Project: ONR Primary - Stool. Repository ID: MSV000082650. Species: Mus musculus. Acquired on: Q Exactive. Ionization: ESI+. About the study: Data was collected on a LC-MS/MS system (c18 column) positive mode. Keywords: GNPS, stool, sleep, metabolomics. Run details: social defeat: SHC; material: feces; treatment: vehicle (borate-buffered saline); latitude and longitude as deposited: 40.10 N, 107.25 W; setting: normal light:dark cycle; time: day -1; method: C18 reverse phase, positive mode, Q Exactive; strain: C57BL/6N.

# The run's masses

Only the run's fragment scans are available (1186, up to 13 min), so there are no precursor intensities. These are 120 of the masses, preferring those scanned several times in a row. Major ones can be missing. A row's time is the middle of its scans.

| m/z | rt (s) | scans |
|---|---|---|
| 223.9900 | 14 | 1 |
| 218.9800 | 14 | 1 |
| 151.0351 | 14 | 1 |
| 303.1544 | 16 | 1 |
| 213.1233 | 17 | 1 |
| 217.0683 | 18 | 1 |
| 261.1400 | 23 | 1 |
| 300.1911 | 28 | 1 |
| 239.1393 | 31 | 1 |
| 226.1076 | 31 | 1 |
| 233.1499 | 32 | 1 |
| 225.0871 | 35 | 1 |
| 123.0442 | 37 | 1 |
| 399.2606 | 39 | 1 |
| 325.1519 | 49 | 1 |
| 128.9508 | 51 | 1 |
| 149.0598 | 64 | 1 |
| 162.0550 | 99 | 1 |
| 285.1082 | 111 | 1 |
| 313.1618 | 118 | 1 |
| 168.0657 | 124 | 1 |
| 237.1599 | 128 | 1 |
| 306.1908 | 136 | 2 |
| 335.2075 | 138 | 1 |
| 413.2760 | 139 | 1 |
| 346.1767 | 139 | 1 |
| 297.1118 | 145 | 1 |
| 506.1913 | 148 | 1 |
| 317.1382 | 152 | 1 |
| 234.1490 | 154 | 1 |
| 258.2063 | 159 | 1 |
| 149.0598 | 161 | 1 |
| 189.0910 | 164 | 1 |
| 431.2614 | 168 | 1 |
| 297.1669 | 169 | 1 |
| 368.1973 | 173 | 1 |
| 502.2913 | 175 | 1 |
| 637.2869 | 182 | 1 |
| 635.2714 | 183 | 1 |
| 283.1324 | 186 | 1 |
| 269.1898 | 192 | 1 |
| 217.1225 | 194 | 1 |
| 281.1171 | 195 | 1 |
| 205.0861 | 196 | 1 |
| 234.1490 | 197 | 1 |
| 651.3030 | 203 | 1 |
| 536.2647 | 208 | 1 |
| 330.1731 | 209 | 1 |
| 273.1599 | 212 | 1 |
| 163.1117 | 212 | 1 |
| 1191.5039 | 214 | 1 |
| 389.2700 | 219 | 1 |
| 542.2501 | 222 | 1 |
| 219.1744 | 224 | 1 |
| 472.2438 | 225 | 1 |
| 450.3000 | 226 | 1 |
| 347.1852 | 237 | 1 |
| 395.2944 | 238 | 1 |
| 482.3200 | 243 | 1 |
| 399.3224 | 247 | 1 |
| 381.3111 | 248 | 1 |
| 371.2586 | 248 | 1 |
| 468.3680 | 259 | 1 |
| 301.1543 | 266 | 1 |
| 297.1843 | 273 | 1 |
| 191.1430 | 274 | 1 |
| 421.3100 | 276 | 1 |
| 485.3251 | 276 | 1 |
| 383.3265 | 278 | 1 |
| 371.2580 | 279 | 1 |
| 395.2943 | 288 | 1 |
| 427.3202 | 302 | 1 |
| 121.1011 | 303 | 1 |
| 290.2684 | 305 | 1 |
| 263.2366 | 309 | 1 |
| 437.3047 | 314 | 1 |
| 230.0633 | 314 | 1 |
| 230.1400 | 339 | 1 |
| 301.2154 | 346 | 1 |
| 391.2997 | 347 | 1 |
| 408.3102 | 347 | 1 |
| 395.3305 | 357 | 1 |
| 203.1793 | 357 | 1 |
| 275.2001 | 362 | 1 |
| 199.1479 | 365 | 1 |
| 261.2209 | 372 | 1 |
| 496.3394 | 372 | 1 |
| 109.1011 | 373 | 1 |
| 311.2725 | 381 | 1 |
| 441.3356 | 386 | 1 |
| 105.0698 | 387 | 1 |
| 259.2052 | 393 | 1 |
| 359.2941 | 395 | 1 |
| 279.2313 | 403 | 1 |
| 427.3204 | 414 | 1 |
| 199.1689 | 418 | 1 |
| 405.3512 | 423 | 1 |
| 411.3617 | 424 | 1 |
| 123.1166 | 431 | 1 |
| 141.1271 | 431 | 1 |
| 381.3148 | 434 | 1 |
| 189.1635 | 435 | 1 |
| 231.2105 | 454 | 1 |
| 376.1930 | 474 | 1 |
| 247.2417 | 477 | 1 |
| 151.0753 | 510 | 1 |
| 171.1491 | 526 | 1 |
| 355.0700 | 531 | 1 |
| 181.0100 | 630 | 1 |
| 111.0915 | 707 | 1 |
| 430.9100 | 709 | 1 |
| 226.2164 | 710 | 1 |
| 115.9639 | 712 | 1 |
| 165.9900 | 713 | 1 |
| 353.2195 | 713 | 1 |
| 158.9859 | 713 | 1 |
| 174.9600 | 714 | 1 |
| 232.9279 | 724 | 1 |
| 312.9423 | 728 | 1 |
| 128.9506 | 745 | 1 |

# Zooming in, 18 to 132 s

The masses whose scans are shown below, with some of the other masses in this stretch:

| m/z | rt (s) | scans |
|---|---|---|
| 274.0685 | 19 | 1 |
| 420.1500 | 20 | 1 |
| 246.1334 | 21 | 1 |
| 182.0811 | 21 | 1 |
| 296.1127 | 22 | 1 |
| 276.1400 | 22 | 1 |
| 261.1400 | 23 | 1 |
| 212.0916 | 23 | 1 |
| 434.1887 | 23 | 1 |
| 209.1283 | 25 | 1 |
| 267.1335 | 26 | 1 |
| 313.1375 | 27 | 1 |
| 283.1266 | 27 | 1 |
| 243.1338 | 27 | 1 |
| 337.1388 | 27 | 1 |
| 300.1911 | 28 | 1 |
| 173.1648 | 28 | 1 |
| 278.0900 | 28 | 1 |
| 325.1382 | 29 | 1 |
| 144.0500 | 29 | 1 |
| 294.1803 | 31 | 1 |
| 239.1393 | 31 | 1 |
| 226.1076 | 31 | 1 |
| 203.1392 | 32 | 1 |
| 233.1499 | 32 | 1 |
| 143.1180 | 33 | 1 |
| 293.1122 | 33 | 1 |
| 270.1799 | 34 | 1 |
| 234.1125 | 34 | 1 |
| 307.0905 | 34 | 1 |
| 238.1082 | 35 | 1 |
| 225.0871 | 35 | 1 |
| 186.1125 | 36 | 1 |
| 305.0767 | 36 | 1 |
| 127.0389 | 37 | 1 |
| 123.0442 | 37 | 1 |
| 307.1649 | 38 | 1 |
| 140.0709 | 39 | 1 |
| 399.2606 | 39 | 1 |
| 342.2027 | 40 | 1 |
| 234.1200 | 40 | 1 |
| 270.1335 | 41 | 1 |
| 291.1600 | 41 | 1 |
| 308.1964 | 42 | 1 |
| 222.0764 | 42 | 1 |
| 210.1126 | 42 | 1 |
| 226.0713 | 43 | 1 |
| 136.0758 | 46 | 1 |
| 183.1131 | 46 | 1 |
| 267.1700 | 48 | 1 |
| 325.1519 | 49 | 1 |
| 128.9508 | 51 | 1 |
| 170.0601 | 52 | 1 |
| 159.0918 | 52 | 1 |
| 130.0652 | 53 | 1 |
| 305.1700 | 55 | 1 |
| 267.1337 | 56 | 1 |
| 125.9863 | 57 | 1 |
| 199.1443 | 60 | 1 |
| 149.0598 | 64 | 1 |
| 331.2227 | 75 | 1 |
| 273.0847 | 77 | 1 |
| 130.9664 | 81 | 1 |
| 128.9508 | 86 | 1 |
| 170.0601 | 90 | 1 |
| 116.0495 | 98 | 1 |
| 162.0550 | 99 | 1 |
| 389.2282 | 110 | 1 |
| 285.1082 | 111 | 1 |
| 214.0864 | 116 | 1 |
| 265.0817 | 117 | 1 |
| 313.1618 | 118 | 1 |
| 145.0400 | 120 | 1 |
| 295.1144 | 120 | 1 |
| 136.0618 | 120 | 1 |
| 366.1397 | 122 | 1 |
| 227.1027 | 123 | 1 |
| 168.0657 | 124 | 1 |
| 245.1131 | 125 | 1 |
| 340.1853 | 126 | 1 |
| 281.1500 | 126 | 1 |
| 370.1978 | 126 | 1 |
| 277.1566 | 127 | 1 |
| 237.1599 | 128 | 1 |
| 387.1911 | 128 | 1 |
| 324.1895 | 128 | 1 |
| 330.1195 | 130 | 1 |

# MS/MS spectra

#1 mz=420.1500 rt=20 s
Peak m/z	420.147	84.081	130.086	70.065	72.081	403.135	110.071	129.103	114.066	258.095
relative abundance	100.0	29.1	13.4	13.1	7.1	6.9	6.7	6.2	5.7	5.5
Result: Low-mass fragments fit 130.086 C6H12NO2+, 129.103 C6H13N2O+, 114.066 C4H8N3O+, 110.071 C5H8N3+, 84.081 C5H10N+, 72.081 C4H10N+, 70.065 C4H8N+.

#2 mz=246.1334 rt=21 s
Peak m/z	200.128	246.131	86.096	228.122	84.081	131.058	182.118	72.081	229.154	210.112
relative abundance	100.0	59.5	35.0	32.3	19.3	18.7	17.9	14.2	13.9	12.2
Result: Losses from the precursor: 2 H2O to 210.112, CH2O2 to 200.128, CH2O2 + H2O to 182.118, C6H10O5 to 84.081. Low-mass fragments fit 86.096 C5H12N+, 84.081 C5H10N+, 72.081 C4H10N+.

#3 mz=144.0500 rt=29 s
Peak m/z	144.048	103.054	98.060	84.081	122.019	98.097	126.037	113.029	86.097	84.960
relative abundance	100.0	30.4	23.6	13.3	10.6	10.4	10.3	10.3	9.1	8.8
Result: Unassigned.

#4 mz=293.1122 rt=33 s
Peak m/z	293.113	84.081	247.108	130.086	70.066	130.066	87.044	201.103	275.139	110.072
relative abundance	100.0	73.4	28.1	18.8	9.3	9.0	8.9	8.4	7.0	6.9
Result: Likely formula C14H16N2O5 ([M+H]+, ion C14H17N2O5+).
Assigned peaks:
  70.066: C4H8N+
  84.081: C5H10N+
  87.044: C4H7O2+
  130.066: C9H8N+
  130.086: C6H12NO2+
  201.103: C12H13N2O+
  247.108: C13H15N2O3+
  293.113: C14H17N2O5+ precursor

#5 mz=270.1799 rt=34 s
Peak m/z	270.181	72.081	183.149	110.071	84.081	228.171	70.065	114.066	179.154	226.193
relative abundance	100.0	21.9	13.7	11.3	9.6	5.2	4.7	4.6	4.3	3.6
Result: Losses from the precursor: C2H2O to 228.171. Low-mass fragments fit 114.066 C4H8N3O+, 110.071 C5H8N3+, 84.081 C5H10N+, 72.081 C4H10N+, 70.065 C4H8N+. Formula candidates: C13H24N3O3+, score 0.44.

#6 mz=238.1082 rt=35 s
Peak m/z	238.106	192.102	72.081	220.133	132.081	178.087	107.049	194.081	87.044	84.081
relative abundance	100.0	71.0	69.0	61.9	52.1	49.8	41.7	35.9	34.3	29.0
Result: Likely formula C12H15NO4 ([M+H]+, ion C12H16NO4+).
Assigned peaks:
  72.081: C4H10N+
  84.081: C5H10N+
  87.044: C4H7O2+
  107.049: C7H7O+
  132.081: C9H10N+
  178.087: C10H12NO2+
  192.102: C11H14NO2+
  194.081: C10H12NO3+
  238.106: C12H16NO4+ precursor

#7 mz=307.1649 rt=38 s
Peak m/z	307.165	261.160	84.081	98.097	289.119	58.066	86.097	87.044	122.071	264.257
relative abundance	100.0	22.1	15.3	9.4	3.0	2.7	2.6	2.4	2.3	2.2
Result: Likely formula C16H22N2O4 ([M+H]+, ion C16H23N2O4+).
Possible structures for C16H22N2O4 [M+H]+ (probability):
  0.19 Metacytofilin, CNC1(CC(C)C)OC(=O)C(O)(Cc2ccccc2)NC1=O
  0.81 not listed
Assigned peaks:
  58.066: C3H8N+
  84.081: C5H10N+
  86.097: C5H12N+
  87.044: C4H7O2+
  98.097: C6H12N+
  261.160: C15H21N2O2+
  307.165: C16H23N2O4+ precursor

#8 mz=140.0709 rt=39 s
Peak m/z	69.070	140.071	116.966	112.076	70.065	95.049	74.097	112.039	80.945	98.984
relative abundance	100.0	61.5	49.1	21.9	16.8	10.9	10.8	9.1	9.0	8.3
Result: Composition C7H10NO2+; not identified further.
Assigned peaks:
  69.070: C5H9+
  70.065: C4H8N+
  95.049: C6H7O+
  112.039: C5H6NO2+
  112.076: C6H10NO+
  140.071: C7H10NO2+ precursor

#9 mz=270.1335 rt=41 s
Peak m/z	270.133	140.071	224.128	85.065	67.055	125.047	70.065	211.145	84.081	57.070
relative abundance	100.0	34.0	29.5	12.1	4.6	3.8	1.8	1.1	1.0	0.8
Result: Likely formula C13H19NO5 ([M+H]+, ion C13H20NO5+).
Assigned peaks:
  67.055: C5H7+
  70.065: C4H8N+
  85.065: C5H9O+
  125.047: C6H7NO2+•
  140.071: C7H10NO2+
  224.128: C12H18NO3+
  270.133: C13H20NO5+ precursor

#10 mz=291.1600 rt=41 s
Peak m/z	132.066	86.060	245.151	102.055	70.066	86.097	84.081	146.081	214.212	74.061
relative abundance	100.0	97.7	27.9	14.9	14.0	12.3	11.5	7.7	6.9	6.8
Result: Low-mass fragments fit 102.055 C4H8NO2+, 86.097 C5H12N+, 86.060 C4H8NO+, 84.081 C5H10N+, 74.061 C3H8NO+, 70.066 C4H8N+.

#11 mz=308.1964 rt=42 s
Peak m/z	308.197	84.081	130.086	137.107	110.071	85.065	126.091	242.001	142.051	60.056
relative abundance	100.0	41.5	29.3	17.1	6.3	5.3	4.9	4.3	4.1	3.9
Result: Composition C16H26N3O3+; not identified further. Likely class: Carboxylic acids and derivatives.
Possible structures for C16H25N3O3 [M+H]+ (probability):
  0.09 CC(=O)NC(CCCCn1c(C)nc2c1CCCC2)C(=O)O (in silico)
  0.04 CC(=O)NC(CCCCn1ccnc1C1CCCC1)C(=O)O (in silico)
  0.87 not listed
Assigned peaks:
  84.081: C5H10N+
  85.065: C5H9O+
  110.071: C5H8N3+
  126.091: C7H12NO+
  130.086: C6H12NO2+
  137.107: C8H13N2+
  308.197: C16H26N3O3+ precursor

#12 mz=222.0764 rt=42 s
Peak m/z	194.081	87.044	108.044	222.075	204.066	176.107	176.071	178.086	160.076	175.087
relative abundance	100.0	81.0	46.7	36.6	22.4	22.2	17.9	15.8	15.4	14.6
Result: Composition C11H12NO4+; not identified further.
Assigned peaks:
  87.044: C4H7O2+
  108.044: C6H6NO+
  160.076: C10H10NO+
  176.071: C10H10NO2+
  178.086: C10H12NO2+
  194.081: C10H12NO3+
  204.066: C11H10NO3+
  222.075: C11H12NO4+ precursor

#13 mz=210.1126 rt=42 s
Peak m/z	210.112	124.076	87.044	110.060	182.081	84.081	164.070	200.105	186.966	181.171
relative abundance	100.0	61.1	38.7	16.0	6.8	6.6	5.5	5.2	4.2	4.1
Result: Likely formula C11H15NO3 ([M+H]+, ion C11H16NO3+).
Assigned peaks:
  84.081: C5H10N+
  87.044: C4H7O2+
  110.060: C6H8NO+
  124.076: C7H10NO+
  164.070: C9H10NO2+
  182.081: C9H12NO3+
  210.112: C11H16NO3+ precursor

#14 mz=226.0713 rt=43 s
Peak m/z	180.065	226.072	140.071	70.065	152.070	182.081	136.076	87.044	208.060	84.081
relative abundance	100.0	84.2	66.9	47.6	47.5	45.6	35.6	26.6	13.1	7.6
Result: Likely formula C10H11NO5 ([M+H]+, ion C10H12NO5+).
Assigned peaks:
  70.065: C4H8N+
  87.044: C4H7O2+
  136.076: C8H10NO+
  140.071: C7H10NO2+
  152.070: C8H10NO2+
  180.065: C9H10NO3+
  182.081: C9H12NO3+
  208.060: C10H10NO4+
  226.072: C10H12NO5+ precursor

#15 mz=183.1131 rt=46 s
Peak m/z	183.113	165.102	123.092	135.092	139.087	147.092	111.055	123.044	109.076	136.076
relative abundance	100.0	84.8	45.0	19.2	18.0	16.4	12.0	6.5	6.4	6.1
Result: Likely formula C9H14N2O2 ([M+H]+, ion C9H15N2O2+).
Assigned peaks:
  109.076: C6H9N2+
  111.055: C5H7N2O+
  123.044: C7H7O2+
  123.092: C7H11N2+
  135.092: C8H11N2+
  136.076: C8H10NO+
  139.087: C7H11N2O+
  147.092: C9H11N2+
  165.102: C9H13N2O+
  183.113: C9H15N2O2+ precursor

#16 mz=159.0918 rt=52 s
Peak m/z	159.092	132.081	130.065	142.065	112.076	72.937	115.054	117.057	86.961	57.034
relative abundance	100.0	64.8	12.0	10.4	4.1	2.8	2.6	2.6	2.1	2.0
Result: Likely formula C10H10N2 ([M+H]+, ion C10H11N2+).
Possible structures for C10H10N2 [M+H]+ (probability):
  0.15 1,2,3,4-tetrahydropyrrolo[2,3-b]indole, c1ccc2c3c([nH]c2c1)NCC3
  0.85 not listed
Assigned peaks:
  115.054: C9H7+
  130.065: C9H8N+
  132.081: C9H10N+
  142.065: C10H8N+
  159.092: C10H11N2+ precursor

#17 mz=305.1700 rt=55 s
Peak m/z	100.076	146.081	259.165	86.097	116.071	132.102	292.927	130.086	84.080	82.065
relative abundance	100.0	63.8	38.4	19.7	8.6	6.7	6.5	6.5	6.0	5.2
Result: Likely formula C13H24N2O6 ([M+H]+, ion C13H25N2O6+).
Possible structures for C13H24N2O6 [M+H]+ (probability):
  0.05 CCC(C)C(NC(=O)C(NC(C)C(=O)O)C(C)O)C(=O)O (in silico)
  0.05 CCC(C)C(NC(=O)C(C)NC(C(=O)O)C(C)O)C(=O)O (in silico)
  0.90 not listed
Assigned peaks:
  82.065: C5H8N+
  84.080: C5H10N+
  86.097: C5H12N+
  100.076: C5H10NO+
  116.071: C5H10NO2+
  130.086: C6H12NO2+
  132.102: C6H14NO2+
  146.081: C6H12NO3+
  259.165: C12H23N2O4+

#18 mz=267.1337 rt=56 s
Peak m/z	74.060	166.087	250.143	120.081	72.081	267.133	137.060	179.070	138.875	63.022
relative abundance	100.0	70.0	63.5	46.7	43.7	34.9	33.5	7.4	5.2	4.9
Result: [M+H]+ of C13H18N2O4; probably H-Thr-Phe-OH, CC(O)C(N)C(=O)NC(Cc1ccccc1)C(=O)O or a near isomer.
Assigned peaks:
  63.022: C5H3+
  72.081: C4H10N+
  74.060: C3H8NO+
  120.081: C8H10N+
  137.060: C8H9O2+
  166.087: C9H12NO2+
  179.070: C10H11O3+
  267.133: C13H19N2O4+ precursor

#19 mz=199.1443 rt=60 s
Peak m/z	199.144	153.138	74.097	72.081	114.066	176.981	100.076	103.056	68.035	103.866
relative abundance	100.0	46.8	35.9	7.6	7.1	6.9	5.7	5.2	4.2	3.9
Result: Composition C10H19N2O2+; not identified further.
Assigned peaks:
  72.081: C4H10N+
  74.097: C4H12N+
  100.076: C5H10NO+
  153.138: C9H17N2+
  199.144: C10H19N2O2+ precursor

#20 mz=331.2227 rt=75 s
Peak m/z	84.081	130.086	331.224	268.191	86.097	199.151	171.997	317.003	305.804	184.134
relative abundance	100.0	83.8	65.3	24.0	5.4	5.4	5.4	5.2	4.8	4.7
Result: Likely formula C16H30N2O5 ([M+H]+, ion C16H31N2O5+).
Possible structures for C16H30N2O5 [M+H]+ (probability):
  0.12 NC(CCCCNC(=O)CCCCCCCCC(=O)O)C(=O)O (in silico)
  0.07 NCCCCC(NC(=O)CCCCCCCCC(=O)O)C(=O)O (in silico)
  0.81 not listed
Assigned peaks:
  84.081: C5H10N+
  86.097: C5H12N+
  130.086: C6H12NO2+
  268.191: C15H26NO3+
  331.224: C16H31N2O5+ precursor

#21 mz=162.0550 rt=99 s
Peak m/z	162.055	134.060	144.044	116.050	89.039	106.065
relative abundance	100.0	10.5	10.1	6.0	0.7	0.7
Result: Likely formula C9H7NO2 ([M+H]+, ion C9H8NO2+).
Assigned peaks:
  89.039: C7H5+
  106.065: C7H8N+
  116.050: C8H6N+
  134.060: C8H8NO+
  144.044: C9H6NO+
  162.055: C9H8NO2+ precursor

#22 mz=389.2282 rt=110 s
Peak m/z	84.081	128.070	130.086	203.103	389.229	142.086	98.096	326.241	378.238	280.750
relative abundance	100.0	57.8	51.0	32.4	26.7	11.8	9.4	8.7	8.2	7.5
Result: Likely formula C18H32N2O7 ([M+H]+, ion C18H33N2O7+).
Assigned peaks:
  84.081: C5H10N+
  98.096: C6H12N+
  128.070: C6H10NO2+
  130.086: C6H12NO2+
  142.086: C7H12NO2+
  203.103: C8H15N2O4+
  389.229: C18H33N2O7+ precursor

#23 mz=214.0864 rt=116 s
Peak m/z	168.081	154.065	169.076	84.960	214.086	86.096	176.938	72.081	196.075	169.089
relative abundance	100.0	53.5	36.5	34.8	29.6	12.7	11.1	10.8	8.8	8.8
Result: Likely formula C13H11NO2 ([M+H]+, ion C13H12NO2+).
Assigned peaks:
  154.065: C11H8N+
  168.081: C12H10N+
  196.075: C13H10NO+
  214.086: C13H12NO2+ precursor

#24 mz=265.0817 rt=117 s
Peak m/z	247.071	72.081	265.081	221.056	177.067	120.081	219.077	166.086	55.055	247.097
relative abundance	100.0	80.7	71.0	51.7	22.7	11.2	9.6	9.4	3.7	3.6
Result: Best ion formula, uncertain: C12H13N2O5+.
Assigned peaks:
  120.081: C8H10N+
  166.086: C9H12NO2+
  177.067: C9H9N2O2+
  219.077: C11H11N2O3+
  221.056: C10H9N2O4+
  247.071: C12H11N2O4+
  265.081: C12H13N2O5+ precursor

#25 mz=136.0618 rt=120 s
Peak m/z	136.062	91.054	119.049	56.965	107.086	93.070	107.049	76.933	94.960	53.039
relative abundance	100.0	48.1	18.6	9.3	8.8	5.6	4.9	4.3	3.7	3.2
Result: Composition C5H6N5+; not identified further.

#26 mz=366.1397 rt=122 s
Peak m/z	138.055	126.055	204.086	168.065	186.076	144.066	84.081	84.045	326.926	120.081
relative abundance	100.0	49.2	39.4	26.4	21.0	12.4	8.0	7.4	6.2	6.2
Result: Gal.beta.1-4GlcNAc, CC(=O)NC1C(O)OC(CO)C(OC2OC(CO)C(O)C(O)C2O)C1O or a close isomer (C14H25NO11, [M+H-H2O]+).
Possible structures for C14H25NO11 [M+H-H2O]+ (probability):
  0.32 Gal.beta.1-4GlcNAc, CC(=O)NC1C(O)OC(CO)C(OC2OC(CO)C(O)C(O)C2O)C1O
  0.06 Glycan Lacto-N-biose, CC(=O)NC1C(O)OC(CO)C(O)C1OC1OC(CO)C(O)C(O)C1O
  0.62 not listed
Assigned peaks:
  84.045: C4H6NO+
  84.081: C5H10N+
  120.081: C8H10N+
  126.055: C6H8NO2+
  138.055: C7H8NO2+
  144.066: C6H10NO3+
  168.065: C8H10NO3+
  186.076: C8H12NO4+
  204.086: C8H14NO5+

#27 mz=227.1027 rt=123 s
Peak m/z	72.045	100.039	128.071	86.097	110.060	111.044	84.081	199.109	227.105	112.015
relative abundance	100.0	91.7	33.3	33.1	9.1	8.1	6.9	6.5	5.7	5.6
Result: Best ion formula, uncertain: C10H15N2O4+. This ion alone may not settle the call.
Assigned peaks:
  72.045: C3H6NO+
  84.081: C5H10N+
  86.097: C5H12N+
  100.039: C4H6NO2+
  110.060: C6H8NO+
  111.044: C6H7O2+
  128.071: C6H10NO2+
  227.105: C10H15N2O4+ precursor

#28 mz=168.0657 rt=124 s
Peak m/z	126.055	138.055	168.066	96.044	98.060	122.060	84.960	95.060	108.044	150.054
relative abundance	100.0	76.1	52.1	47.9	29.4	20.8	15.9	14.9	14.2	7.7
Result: Composition C8H10NO3+; not identified further.
Assigned peaks:
  96.044: C5H6NO+
  98.060: C5H8NO+
  108.044: C6H6NO+
  122.060: C7H8NO+
  126.055: C6H8NO2+
  138.055: C7H8NO2+
  168.066: C8H10NO3+ precursor

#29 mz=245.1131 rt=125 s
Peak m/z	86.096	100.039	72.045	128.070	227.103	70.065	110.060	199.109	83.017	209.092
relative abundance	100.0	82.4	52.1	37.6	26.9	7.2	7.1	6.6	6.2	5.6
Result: Likely formula C10H16N2O5 ([M+H]+, ion C10H17N2O5+).
Possible structures for C10H16N2O5 [M+H]+ (probability):
  0.15 Pinnatanine, C=CC(=CNC(=O)C(O)CC(N)C(=O)O)CO
  0.85 not listed
Assigned peaks:
  70.065: C4H8N+
  72.045: C3H6NO+
  86.096: C5H12N+
  100.039: C4H6NO2+
  110.060: C6H8NO+
  128.070: C6H10NO2+
  209.092: C10H13N2O3+
  227.103: C10H15N2O4+

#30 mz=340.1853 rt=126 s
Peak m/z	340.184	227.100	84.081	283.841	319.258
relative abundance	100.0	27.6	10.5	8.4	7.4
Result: Best ion formula, uncertain: C14H27N3NaO5+. This scan alone may not settle the call.
Assigned peaks:
  84.081: C5H10N+
  227.100: C8H16N2NaO4+
  340.184: C14H27N3NaO5+ precursor

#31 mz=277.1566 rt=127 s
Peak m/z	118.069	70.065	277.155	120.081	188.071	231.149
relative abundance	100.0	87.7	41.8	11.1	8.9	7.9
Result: Likely formula C12H24N2O3S ([M+H]+, ion C12H25N2O3S+).
Assigned peaks:
  70.065: C4H8N+
  118.069: C5H12NS+
  120.081: C8H10N+
  277.155: C12H25N2O3S+ precursor

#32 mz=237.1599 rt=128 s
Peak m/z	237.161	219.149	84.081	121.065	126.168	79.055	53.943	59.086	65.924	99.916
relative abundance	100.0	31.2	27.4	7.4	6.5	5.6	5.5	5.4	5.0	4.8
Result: Best ion formula, uncertain: C13H21N2O2+.
Assigned peaks:
  59.086: C4H11+
  79.055: C6H7+
  84.081: C5H10N+
  121.065: C8H9O+
  219.149: C13H19N2O+
  237.161: C13H21N2O2+ precursor

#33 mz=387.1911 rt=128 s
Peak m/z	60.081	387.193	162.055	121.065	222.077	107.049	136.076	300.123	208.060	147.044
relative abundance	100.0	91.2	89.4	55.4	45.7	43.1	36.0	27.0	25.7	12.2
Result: Likely formula C21H27N2O5 ([M]+, ion C21H27N2O5+).
Possible structures for C21H27N2O5 [M]+ (probability):
  0.22 C[N+](C)(C)C(Cc1ccc(O)cc1)C(=O)NC(Cc1ccc(O)cc1)C(=O)O (in silico)
  0.78 not listed
Assigned peaks:
  60.081: C3H10N+
  107.049: C7H7O+
  121.065: C8H9O+
  136.076: C8H10NO+
  147.044: C9H7O2+
  162.055: C9H8NO2+
  208.060: C10H10NO4+
  222.077: C11H12NO4+
  300.123: C17H18NO4+
  387.193: C21H27N2O5+ precursor

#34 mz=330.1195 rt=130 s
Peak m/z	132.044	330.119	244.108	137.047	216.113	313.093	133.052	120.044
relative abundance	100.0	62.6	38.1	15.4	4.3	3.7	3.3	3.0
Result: Level 4: C15H16N5O4+.
Assigned peaks:
  132.044: C8H6NO+
  137.047: C7H7NO2+•
  216.113: C12H14N3O+
  244.108: C13H14N3O2+
  330.119: C15H16N5O4+ precursor

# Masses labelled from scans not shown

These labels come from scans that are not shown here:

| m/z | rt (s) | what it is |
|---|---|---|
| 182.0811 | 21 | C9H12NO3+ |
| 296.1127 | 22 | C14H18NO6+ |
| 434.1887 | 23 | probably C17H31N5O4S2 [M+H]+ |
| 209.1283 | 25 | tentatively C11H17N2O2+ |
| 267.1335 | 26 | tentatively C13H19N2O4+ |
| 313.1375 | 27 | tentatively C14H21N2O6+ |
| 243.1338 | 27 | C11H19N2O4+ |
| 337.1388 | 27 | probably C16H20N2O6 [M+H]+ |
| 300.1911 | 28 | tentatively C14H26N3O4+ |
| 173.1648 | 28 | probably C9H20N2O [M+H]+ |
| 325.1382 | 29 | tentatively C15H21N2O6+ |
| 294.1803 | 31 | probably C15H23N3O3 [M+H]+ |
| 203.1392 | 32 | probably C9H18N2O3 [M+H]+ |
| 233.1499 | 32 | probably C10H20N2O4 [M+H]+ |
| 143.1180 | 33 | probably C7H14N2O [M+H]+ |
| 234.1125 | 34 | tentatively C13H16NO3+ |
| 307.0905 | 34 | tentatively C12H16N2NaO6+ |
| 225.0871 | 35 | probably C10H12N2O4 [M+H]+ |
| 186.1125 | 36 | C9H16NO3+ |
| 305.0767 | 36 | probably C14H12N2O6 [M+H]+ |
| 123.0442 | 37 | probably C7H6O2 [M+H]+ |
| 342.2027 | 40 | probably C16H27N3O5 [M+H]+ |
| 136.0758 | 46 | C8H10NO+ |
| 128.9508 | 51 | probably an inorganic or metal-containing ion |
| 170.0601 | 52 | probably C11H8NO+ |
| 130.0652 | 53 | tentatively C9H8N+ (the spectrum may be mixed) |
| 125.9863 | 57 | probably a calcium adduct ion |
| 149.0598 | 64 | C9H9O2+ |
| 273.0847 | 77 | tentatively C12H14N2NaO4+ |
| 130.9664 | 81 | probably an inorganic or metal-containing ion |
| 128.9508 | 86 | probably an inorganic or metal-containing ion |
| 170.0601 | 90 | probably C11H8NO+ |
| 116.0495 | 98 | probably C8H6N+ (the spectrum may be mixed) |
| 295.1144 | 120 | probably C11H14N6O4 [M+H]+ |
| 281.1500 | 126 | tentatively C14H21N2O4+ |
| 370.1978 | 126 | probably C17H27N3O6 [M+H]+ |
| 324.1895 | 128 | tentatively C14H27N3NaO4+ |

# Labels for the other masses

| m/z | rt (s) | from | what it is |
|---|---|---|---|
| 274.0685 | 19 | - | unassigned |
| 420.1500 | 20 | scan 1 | unassigned |
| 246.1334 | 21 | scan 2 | unassigned |
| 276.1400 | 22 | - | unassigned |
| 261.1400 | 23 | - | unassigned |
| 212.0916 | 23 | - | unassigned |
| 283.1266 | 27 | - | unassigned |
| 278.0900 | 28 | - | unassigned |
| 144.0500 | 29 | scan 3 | unassigned |
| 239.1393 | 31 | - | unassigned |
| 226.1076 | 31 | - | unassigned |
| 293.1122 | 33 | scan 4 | probably C14H16N2O5 [M+H]+ |
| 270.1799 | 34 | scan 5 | unassigned |
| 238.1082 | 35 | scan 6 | probably C12H15NO4 [M+H]+ |
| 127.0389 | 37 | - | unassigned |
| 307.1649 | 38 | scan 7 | probably C16H22N2O4 [M+H]+ |
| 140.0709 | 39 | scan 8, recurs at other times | C7H10NO2+ (perhaps background, or a peak's tail) |
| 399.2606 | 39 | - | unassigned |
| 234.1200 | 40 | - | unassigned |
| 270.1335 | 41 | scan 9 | probably C13H19NO5 [M+H]+ |
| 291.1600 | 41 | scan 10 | unassigned |
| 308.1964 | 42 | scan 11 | C16H26N3O3+ |
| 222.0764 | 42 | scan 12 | C11H12NO4+ |
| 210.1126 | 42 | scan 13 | probably C11H15NO3 [M+H]+ |
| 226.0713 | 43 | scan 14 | probably C10H11NO5 [M+H]+ |
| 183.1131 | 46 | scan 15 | probably C9H14N2O2 [M+H]+ |
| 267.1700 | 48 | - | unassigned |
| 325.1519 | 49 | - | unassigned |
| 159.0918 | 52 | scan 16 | probably C10H10N2 [M+H]+ |
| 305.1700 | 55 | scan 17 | probably C13H24N2O6 [M+H]+ |
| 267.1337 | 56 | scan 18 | likely H-Thr-Phe-OH or an isomer, C13H18N2O4 [M+H]+ |
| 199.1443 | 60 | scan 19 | C10H19N2O2+ |
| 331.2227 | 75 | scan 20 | probably C16H30N2O5 [M+H]+ |
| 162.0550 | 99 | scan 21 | probably C9H7NO2 [M+H]+ |
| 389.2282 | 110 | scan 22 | probably C18H32N2O7 [M+H]+ |
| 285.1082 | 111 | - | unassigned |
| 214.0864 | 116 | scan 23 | probably C13H11NO2 [M+H]+ |
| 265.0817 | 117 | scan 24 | tentatively C12H13N2O5+ |
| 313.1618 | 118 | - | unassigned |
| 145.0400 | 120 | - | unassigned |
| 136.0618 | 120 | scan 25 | probably C5H6N5+ |
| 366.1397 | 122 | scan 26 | Gal.beta.1-4GlcNAc or an isomer, C14H25NO11 [M+H-H2O]+ |
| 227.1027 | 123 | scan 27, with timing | probably [M+H-H2O]+ of the molecule that gives 245.1131 (C10H16N2O5) |
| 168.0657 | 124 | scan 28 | C8H10NO3+ |
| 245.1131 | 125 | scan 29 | probably C10H16N2O5 [M+H]+ |
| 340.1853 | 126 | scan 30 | tentatively C14H27N3NaO5+ |
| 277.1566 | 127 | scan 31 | probably C12H24N2O3S [M+H]+ |
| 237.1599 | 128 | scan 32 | tentatively C13H21N2O2+ |
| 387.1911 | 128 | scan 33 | probably C21H27N2O5 [M]+ |
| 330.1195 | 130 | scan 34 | C15H16N5O4+ |

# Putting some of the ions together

- At 125 s, 2 masses probably come from one molecule, C10H16N2O5: 245.1131 [M+H]+ and 227.1027 [M+H-H2O]+.